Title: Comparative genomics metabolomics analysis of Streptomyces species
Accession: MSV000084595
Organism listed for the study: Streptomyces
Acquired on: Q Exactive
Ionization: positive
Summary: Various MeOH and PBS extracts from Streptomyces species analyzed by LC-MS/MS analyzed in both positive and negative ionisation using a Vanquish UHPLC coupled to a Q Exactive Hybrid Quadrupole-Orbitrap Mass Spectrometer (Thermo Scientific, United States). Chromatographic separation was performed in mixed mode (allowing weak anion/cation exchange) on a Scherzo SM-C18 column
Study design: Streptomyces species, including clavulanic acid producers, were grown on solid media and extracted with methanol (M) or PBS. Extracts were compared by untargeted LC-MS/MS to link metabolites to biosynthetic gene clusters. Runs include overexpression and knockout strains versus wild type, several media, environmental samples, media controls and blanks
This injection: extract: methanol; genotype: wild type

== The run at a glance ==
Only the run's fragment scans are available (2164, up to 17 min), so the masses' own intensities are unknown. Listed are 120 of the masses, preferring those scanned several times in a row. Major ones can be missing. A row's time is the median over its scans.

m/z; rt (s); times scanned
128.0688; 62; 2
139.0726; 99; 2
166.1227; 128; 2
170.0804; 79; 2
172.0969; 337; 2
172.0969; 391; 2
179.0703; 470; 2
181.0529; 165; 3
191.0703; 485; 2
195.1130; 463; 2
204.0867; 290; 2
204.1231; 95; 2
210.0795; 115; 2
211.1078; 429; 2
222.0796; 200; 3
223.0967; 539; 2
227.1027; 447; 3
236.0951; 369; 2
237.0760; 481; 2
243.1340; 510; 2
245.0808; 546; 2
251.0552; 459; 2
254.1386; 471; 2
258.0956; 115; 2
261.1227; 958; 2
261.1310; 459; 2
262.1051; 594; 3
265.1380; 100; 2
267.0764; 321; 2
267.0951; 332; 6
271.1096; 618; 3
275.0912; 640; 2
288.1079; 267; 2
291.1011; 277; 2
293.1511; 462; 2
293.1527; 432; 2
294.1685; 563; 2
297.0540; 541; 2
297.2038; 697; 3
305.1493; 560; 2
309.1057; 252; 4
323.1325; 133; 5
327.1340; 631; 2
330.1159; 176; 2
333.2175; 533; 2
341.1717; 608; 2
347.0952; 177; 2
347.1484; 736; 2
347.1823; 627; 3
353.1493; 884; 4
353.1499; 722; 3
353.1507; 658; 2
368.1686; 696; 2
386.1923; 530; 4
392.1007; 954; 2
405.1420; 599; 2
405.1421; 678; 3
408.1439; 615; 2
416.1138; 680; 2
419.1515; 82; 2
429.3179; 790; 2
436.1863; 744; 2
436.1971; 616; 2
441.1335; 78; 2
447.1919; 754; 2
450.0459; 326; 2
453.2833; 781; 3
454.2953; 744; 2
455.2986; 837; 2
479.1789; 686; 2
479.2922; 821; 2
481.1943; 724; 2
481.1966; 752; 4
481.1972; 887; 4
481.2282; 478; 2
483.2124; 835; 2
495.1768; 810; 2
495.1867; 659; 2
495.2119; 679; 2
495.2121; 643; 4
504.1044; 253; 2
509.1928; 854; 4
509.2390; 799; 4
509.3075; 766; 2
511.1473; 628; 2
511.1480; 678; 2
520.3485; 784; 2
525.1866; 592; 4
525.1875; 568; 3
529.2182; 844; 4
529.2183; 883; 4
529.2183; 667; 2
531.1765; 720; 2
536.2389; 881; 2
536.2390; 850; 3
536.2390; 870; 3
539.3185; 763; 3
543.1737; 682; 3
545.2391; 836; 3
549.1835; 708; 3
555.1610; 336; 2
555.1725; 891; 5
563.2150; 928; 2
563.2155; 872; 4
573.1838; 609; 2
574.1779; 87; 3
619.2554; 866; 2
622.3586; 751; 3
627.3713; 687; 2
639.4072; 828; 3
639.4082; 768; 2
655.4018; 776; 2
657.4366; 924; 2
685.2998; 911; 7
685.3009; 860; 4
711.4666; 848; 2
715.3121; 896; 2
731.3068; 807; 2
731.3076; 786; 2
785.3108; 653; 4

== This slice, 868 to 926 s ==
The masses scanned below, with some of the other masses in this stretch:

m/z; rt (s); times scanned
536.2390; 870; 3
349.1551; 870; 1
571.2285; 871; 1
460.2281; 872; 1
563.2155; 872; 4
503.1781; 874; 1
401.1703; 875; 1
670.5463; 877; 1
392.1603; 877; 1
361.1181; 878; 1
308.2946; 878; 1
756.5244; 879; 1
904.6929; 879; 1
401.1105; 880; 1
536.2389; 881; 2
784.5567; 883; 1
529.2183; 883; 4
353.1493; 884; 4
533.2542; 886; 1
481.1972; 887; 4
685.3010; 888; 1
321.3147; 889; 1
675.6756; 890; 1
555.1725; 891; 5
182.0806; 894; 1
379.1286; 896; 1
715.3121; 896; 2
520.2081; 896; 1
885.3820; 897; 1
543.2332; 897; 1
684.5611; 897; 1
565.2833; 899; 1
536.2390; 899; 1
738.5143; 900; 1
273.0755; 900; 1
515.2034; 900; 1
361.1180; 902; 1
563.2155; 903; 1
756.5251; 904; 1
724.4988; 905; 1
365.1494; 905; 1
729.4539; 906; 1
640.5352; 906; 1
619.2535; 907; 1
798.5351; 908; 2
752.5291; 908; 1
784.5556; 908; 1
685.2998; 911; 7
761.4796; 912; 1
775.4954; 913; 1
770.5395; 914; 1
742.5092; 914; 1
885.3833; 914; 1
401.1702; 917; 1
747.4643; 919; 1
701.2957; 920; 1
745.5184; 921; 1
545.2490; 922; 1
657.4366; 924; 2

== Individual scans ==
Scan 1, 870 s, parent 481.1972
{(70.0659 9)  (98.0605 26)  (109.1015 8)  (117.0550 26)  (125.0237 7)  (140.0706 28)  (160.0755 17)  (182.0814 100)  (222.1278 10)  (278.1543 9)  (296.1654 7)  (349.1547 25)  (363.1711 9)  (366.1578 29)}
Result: Fragments: 182.0814 C9H12NO3+, 140.0706 C7H10NO2+, 98.0605 C5H8NO+. C26H29N2O7+; most likely C26H28N2O7 as [M+H]+. No structure assigned.

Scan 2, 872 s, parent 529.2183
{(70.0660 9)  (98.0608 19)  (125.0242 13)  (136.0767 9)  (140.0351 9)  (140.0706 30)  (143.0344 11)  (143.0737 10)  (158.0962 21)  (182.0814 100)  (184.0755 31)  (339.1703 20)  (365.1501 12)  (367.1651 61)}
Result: Low-mass fragments fit 143.0344 C6H7O4+, 140.0706 C7H10NO2+, 140.0351 C6H6NO3+, 98.0608 C5H8NO+.

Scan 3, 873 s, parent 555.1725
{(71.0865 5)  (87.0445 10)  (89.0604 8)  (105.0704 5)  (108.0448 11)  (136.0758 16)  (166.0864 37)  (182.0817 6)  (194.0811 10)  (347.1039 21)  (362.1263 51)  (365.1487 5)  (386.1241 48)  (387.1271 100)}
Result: Tentative formulas, best first: C26H27N4O10+ 0.15. Low-mass fragments fit 136.0758 C8H10NO+, 108.0448 C6H6NO+, 105.0704 C8H9+, 89.0604 C4H9O2+, 87.0445 C4H7O2+. Possible markers: 136.0758 (tyrosine immonium).

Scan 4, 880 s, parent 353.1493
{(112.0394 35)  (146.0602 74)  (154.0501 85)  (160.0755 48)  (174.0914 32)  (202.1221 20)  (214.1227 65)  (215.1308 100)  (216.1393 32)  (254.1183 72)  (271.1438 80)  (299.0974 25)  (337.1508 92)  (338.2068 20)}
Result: Low-mass fragments fit 174.0914 C11H12NO+, 154.0501 C7H8NO3+, 112.0394 C5H6NO2+.

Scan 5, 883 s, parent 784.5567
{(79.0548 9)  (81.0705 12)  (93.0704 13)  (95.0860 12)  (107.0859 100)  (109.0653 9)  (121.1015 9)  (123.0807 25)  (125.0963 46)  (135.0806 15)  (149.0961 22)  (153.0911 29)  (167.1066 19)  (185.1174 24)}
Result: C43H78NO11+; most likely C43H74O11 as [M+NH4]+. No structure assigned.

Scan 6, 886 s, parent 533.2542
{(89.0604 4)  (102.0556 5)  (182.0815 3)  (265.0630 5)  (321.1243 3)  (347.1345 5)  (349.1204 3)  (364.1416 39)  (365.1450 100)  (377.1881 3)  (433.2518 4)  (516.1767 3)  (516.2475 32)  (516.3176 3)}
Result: Ion formula probably C33H33N4O3+. A better scan would help confirm this. Much of the strong signal is not assigned to this ion.

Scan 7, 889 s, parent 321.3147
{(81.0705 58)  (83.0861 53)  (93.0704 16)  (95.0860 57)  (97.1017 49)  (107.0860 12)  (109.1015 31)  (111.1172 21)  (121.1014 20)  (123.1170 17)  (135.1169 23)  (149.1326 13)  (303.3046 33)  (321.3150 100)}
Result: Ion formula C22H41O+; adduct and structure open. Likely class: Fatty Acyls. Possibly formed in the source.

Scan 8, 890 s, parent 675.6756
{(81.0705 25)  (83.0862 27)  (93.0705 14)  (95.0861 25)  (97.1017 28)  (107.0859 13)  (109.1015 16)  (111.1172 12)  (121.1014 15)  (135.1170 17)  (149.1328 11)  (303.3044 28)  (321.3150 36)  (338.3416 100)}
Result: Assigned product ions: 338.3416 C22H44NO+, 97.1017 C7H13+, 83.0862 C6H11+. Ion formula C44H87N2O2+; adduct and structure open. Likely class: Fatty Acyls.

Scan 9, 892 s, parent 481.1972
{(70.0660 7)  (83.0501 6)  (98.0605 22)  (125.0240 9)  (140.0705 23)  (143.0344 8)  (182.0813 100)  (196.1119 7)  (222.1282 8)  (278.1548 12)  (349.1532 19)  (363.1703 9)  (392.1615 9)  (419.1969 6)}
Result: C26H29N2O7+; most likely C26H28N2O7 as [M+H]+. No structure assigned.

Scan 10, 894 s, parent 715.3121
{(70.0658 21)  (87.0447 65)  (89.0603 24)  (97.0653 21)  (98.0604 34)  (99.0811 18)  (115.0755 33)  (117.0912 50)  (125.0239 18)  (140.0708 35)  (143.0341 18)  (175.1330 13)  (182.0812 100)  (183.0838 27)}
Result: Low-mass fragments fit 140.0708 C7H10NO2+, 117.0912 C6H13O2+, 115.0755 C6H11O2+, 98.0604 C5H8NO+, 87.0447 C4H7O2+.

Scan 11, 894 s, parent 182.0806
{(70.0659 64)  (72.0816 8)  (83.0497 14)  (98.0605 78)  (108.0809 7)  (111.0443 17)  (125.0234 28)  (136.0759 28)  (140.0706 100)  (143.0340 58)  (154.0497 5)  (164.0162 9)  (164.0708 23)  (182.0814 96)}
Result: Ion formula C9H12NO3+; adduct and structure open.

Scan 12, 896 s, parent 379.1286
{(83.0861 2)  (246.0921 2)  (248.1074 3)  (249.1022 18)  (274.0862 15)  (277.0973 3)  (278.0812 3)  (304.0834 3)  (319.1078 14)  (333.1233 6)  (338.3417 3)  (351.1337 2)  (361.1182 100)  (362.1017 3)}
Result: C21H19N2O5+; most likely C21H18N2O5 as [M+H]+. No structure assigned.

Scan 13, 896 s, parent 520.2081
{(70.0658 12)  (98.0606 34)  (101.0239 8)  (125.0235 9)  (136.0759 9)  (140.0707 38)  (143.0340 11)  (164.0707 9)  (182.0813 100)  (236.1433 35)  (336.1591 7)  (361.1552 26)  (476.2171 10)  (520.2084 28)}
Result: Tentative formulas, best first: C28H30N3O7+ 0.40. Low-mass fragments fit 143.0340 C6H7O4+, 140.0707 C7H10NO2+, 136.0759 C8H10NO+, 125.0235 C6H5O3+, 98.0606 C5H8NO+.

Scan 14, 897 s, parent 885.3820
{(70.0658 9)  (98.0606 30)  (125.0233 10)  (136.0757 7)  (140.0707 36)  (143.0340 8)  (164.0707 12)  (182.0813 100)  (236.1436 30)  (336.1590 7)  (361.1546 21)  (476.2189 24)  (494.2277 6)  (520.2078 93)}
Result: Low-mass fragments fit 143.0340 C6H7O4+, 140.0707 C7H10NO2+, 136.0757 C8H10NO+, 125.0233 C6H5O3+, 98.0606 C5H8NO+.

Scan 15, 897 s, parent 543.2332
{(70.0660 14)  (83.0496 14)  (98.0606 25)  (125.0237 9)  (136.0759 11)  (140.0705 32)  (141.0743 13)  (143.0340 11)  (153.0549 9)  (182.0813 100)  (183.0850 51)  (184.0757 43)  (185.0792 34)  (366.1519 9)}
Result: Low-mass fragments fit 143.0340 C6H7O4+, 140.0705 C7H10NO2+, 136.0759 C8H10NO+, 98.0606 C5H8NO+, 83.0496 C5H7O+.

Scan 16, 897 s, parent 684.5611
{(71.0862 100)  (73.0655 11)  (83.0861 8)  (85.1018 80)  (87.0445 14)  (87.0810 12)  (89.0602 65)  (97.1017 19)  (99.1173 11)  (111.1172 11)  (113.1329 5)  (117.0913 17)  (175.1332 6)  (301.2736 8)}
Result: Fragment formulas: 117.0913 C6H13O2+, 97.1017 C7H13+, 85.1018 C6H13+, 71.0862 C5H11+. [M+NH4]+ of C36H74O10; a weak lead is CCCCCCCCCCCCCOCC(C)OCC(C)OCC(C)OCC(C)OCC(C)OCCOCCOCCOCCO or something close to it. Likely class: Organooxygen compounds.

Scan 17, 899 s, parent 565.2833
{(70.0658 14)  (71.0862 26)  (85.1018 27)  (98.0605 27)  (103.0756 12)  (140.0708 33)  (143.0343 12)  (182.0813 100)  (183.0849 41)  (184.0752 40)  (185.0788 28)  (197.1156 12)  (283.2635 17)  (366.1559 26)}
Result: Low-mass fragments fit 143.0343 C6H7O4+, 140.0708 C7H10NO2+, 103.0756 C5H11O2+, 98.0605 C5H8NO+, 85.1018 C6H13+.

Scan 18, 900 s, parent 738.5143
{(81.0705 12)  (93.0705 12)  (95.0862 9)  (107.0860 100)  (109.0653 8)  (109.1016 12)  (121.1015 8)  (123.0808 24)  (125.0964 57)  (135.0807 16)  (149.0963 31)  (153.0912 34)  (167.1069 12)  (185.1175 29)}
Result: Fragments: 125.0964 C8H13O+, 107.0860 C8H11+. C41H72NO10+; most likely C41H68O10 as [M+NH4]+. No structure assigned.

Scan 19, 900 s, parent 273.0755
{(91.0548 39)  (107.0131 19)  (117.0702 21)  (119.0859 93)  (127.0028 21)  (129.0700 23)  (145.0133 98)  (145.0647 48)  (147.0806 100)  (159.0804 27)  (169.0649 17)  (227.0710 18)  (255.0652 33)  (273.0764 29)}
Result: Fragments: 145.0647 C10H9O+, 145.0133 C5H5O5+, 91.0548 C7H7+. C15H13O5+; most likely C15H12O5 as [M+H]+. No structure assigned.

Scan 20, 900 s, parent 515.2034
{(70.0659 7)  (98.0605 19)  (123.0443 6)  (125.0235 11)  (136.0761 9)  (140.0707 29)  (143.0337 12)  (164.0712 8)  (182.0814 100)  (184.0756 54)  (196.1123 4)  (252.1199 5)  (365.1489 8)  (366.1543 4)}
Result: Low-mass fragments fit 140.0707 C7H10NO2+, 136.0761 C8H10NO+, 125.0235 C6H5O3+, 123.0443 C7H7O2+, 98.0605 C5H8NO+.

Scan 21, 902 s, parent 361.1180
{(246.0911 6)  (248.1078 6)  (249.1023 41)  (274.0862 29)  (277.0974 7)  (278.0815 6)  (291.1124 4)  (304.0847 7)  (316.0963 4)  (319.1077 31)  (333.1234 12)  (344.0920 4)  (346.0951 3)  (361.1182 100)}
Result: C21H17N2O4+; most likely C21H16N2O4 as [M+H]+. No structure assigned.

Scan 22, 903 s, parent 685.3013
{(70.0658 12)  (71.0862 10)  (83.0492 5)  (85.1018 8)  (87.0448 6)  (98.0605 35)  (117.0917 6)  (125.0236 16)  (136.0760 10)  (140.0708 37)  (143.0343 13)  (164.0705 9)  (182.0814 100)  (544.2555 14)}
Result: Low-mass fragments fit 143.0343 C6H7O4+, 140.0708 C7H10NO2+, 125.0236 C6H5O3+, 98.0605 C5H8NO+, 71.0862 C5H11+.

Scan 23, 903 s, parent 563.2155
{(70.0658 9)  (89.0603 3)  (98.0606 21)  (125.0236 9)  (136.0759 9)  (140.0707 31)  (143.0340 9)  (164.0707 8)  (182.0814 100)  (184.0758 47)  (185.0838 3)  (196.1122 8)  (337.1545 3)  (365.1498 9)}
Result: Low-mass fragments fit 143.0340 C6H7O4+, 140.0707 C7H10NO2+, 136.0759 C8H10NO+, 125.0236 C6H5O3+, 98.0606 C5H8NO+.

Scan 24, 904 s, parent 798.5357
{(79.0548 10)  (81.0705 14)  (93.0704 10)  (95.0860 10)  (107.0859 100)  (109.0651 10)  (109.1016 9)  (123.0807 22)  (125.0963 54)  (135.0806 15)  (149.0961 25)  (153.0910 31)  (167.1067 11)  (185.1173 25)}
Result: Assigned ions: 153.0910 C9H13O2+, 125.0963 C8H13O+, 107.0859 C8H11+. [M+NH4]+ of C43H72O12; a weak lead is COC(=O)C(C)C1OC(CC2CC(OC)C(C)C3(O2)OC(C)(C2CCC(C)(C4OC(C5OC(O)(COC(C)=O)C(C)CC5C)CC4C)O2)CC3C)CCC1C or something close to it.
Chance of each structure for C43H72O12 [M+NH4]+: COC(=O)C(C)C1OC(CC2CC(OC)C(C)C3(O2)OC(C)(C2CCC(C)(C4OC(C5OC(O)(COC(C)=O)C(C)CC5C)CC4C)O2)CC3C)CCC1C 27%; COC1CC(CC2CCC(C)C(C(C)C(=O)O)O2)OC2(OC(C)(C3CCC(C)(C4OC(C5OC(COC(C)=O)(OC)C(C)CC5C)CC4C)O3)CC2C)C1C (in silico) 3%; something else 70%

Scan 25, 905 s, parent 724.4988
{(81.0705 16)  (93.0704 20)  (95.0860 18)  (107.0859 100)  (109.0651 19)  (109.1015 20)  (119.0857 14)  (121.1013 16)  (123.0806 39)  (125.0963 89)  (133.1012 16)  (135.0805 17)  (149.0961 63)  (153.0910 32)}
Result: C40H70NO10+; most likely C40H66O10 as [M+NH4]+. No structure assigned.
Chance of each structure for C40H66O10 [M+NH4]+: COC1CC(CC2CCC(C)C(C(C)C(=O)O)O2)OC2(OC(C)(C3CCC(C)(C4OC(C5OC(C=O)C(C)CC5C)CC4C)O3)CC2C)C1C 45%; something else 55%

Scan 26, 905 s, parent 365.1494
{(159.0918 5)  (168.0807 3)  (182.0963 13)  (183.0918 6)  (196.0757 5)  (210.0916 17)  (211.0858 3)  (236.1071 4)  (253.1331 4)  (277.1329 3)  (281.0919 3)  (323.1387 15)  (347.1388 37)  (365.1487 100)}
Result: Peaks explained: 236.1071 C16H14NO+, 210.0916 C14H12NO+, 196.0757 C13H10NO+, 183.0918 C12H11N2+, 182.0963 C13H12N+, 159.0918 C10H11N2+. C21H21N2O4+; most likely C21H20N2O4 as [M+H]+. No structure assigned.

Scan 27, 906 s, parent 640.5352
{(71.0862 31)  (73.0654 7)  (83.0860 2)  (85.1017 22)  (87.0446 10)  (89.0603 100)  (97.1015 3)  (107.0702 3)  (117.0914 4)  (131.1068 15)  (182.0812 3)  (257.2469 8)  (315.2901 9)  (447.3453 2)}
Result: C34H74NO9+; most likely C34H70O9 as [M+NH4]+. No structure assigned. Likely class: Organooxygen compounds.
Chance of each structure for C34H70O9 [M+NH4]+: CCCCCCCCCCCCOCC(C)OCC(C)OCC(C)OCC(C)OCC(C)OCC(C)OCCOCCO 10%; something else 90%

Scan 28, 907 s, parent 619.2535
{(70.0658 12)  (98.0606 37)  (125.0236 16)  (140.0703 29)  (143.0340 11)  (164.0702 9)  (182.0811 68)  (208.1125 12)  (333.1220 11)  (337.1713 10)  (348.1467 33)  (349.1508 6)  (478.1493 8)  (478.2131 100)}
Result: Low-mass fragments fit 143.0340 C6H7O4+, 125.0236 C6H5O3+, 98.0606 C5H8NO+.

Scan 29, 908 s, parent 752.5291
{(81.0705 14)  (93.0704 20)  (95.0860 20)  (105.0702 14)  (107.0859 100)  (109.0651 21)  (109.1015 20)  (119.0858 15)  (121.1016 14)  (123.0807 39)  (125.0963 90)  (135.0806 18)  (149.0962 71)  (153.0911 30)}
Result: C42H74NO10+; most likely C42H70O10 as [M+NH4]+. No structure assigned.

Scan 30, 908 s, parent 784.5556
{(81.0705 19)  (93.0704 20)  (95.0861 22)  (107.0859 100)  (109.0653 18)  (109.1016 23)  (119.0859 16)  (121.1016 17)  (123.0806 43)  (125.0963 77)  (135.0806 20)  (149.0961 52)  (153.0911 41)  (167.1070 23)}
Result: C43H78NO11+; most likely C43H74O11 as [M+NH4]+. No structure assigned.

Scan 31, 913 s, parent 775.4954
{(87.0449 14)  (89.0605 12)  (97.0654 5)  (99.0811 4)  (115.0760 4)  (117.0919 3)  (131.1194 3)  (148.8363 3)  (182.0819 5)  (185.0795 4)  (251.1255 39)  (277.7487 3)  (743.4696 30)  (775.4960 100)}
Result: C42H72NaO11+; most likely C42H72O11 as [M+Na]+. No structure assigned. This ion alone may not settle the call.

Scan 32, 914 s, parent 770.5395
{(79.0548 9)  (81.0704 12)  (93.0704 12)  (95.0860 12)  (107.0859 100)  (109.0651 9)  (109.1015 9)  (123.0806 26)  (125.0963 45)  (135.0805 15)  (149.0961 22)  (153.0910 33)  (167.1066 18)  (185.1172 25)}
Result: Appears at about the same time as scan 31, and together they fit one molecule, C42H72O11, as [M+Na]+ there and [M+NH4]+ here. So this ion is probably C42H76NO11+.

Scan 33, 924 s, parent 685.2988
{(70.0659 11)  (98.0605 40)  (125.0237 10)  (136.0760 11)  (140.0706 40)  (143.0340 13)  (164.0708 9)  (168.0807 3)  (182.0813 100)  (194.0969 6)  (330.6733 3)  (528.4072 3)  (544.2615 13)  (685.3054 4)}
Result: Low-mass fragments fit 143.0340 C6H7O4+, 140.0706 C7H10NO2+, 136.0760 C8H10NO+, 125.0237 C6H5O3+, 98.0605 C5H8NO+.

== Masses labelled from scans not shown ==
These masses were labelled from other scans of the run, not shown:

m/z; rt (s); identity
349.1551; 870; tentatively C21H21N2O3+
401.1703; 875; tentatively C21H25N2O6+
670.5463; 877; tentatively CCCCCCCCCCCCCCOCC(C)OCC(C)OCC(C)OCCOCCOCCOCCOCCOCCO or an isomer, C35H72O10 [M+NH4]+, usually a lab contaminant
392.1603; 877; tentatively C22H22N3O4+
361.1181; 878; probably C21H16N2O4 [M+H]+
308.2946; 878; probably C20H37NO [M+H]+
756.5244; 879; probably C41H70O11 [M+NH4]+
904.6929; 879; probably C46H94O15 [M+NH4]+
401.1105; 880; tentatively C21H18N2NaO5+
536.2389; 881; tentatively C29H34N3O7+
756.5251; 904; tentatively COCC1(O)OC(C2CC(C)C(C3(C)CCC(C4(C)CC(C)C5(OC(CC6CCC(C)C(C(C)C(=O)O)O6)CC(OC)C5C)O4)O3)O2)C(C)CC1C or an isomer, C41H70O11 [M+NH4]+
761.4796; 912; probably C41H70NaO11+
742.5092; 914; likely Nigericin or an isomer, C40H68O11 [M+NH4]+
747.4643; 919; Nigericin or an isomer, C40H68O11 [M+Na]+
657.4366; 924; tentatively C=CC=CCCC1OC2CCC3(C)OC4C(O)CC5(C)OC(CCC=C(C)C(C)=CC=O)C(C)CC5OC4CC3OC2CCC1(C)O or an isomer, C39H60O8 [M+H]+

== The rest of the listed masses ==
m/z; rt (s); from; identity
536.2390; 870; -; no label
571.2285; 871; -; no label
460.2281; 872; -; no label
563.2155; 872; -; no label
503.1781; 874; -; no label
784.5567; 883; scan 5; probably C43H74O11 [M+NH4]+
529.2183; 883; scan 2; no label
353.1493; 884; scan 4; no label
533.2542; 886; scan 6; tentatively C33H33N4O3+ (the spectrum may be mixed)
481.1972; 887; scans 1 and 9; probably C26H28N2O7 [M+H]+
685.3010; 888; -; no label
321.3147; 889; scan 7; C22H41O+
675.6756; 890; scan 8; C44H87N2O2+
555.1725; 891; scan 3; no label
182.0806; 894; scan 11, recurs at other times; C9H12NO3+ (perhaps background, or a peak's tail)
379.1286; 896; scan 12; probably C21H18N2O5 [M+H]+
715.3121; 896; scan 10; no label
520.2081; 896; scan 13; no label
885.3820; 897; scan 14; no label
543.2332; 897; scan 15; no label
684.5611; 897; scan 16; tentatively CCCCCCCCCCCCCOCC(C)OCC(C)OCC(C)OCC(C)OCC(C)OCCOCCOCCOCCO or an isomer, C36H74O10 [M+NH4]+, usually a lab contaminant
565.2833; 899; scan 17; no label
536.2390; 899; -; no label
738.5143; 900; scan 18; probably C41H68O10 [M+NH4]+
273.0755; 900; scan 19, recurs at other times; probably C15H12O5 [M+H]+ (perhaps background, or a peak's tail)
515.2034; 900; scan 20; no label
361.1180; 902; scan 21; probably C21H16N2O4 [M+H]+
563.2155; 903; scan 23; no label
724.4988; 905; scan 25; probably C40H66O10 [M+NH4]+
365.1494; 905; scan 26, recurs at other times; probably C21H20N2O4 [M+H]+ (perhaps background, or a peak's tail)
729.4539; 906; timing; probably [M+Na]+ of the molecule that gives 724.4988 (C40H66O10)
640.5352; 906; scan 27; probably C34H70O9 [M+NH4]+
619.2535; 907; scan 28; no label
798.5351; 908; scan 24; tentatively COC(=O)C(C)C1OC(CC2CC(OC)C(C)C3(O2)OC(C)(C2CCC(C)(C4OC(C5OC(O)(COC(C)=O)C(C)CC5C)CC4C)O2)CC3C)CCC1C or an isomer, C43H72O12 [M+NH4]+
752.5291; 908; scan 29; probably C42H70O10 [M+NH4]+
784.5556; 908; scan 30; probably C43H74O11 [M+NH4]+
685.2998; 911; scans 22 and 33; no label
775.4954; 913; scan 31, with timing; probably [M+Na]+ of the molecule that gives 770.5395 (C42H72O11)
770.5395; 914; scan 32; probably C42H72O11 [M+NH4]+
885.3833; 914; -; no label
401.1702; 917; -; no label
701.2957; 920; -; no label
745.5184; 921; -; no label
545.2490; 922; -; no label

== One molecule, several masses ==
- At 905 s, 2 masses probably come from one molecule, C40H66O10: 724.4988 [M+NH4]+ and 729.4539 [M+Na]+.
- At 914 s, 2 masses probably come from one molecule, C42H72O11: 770.5395 [M+NH4]+ and 775.4954 [M+Na]+.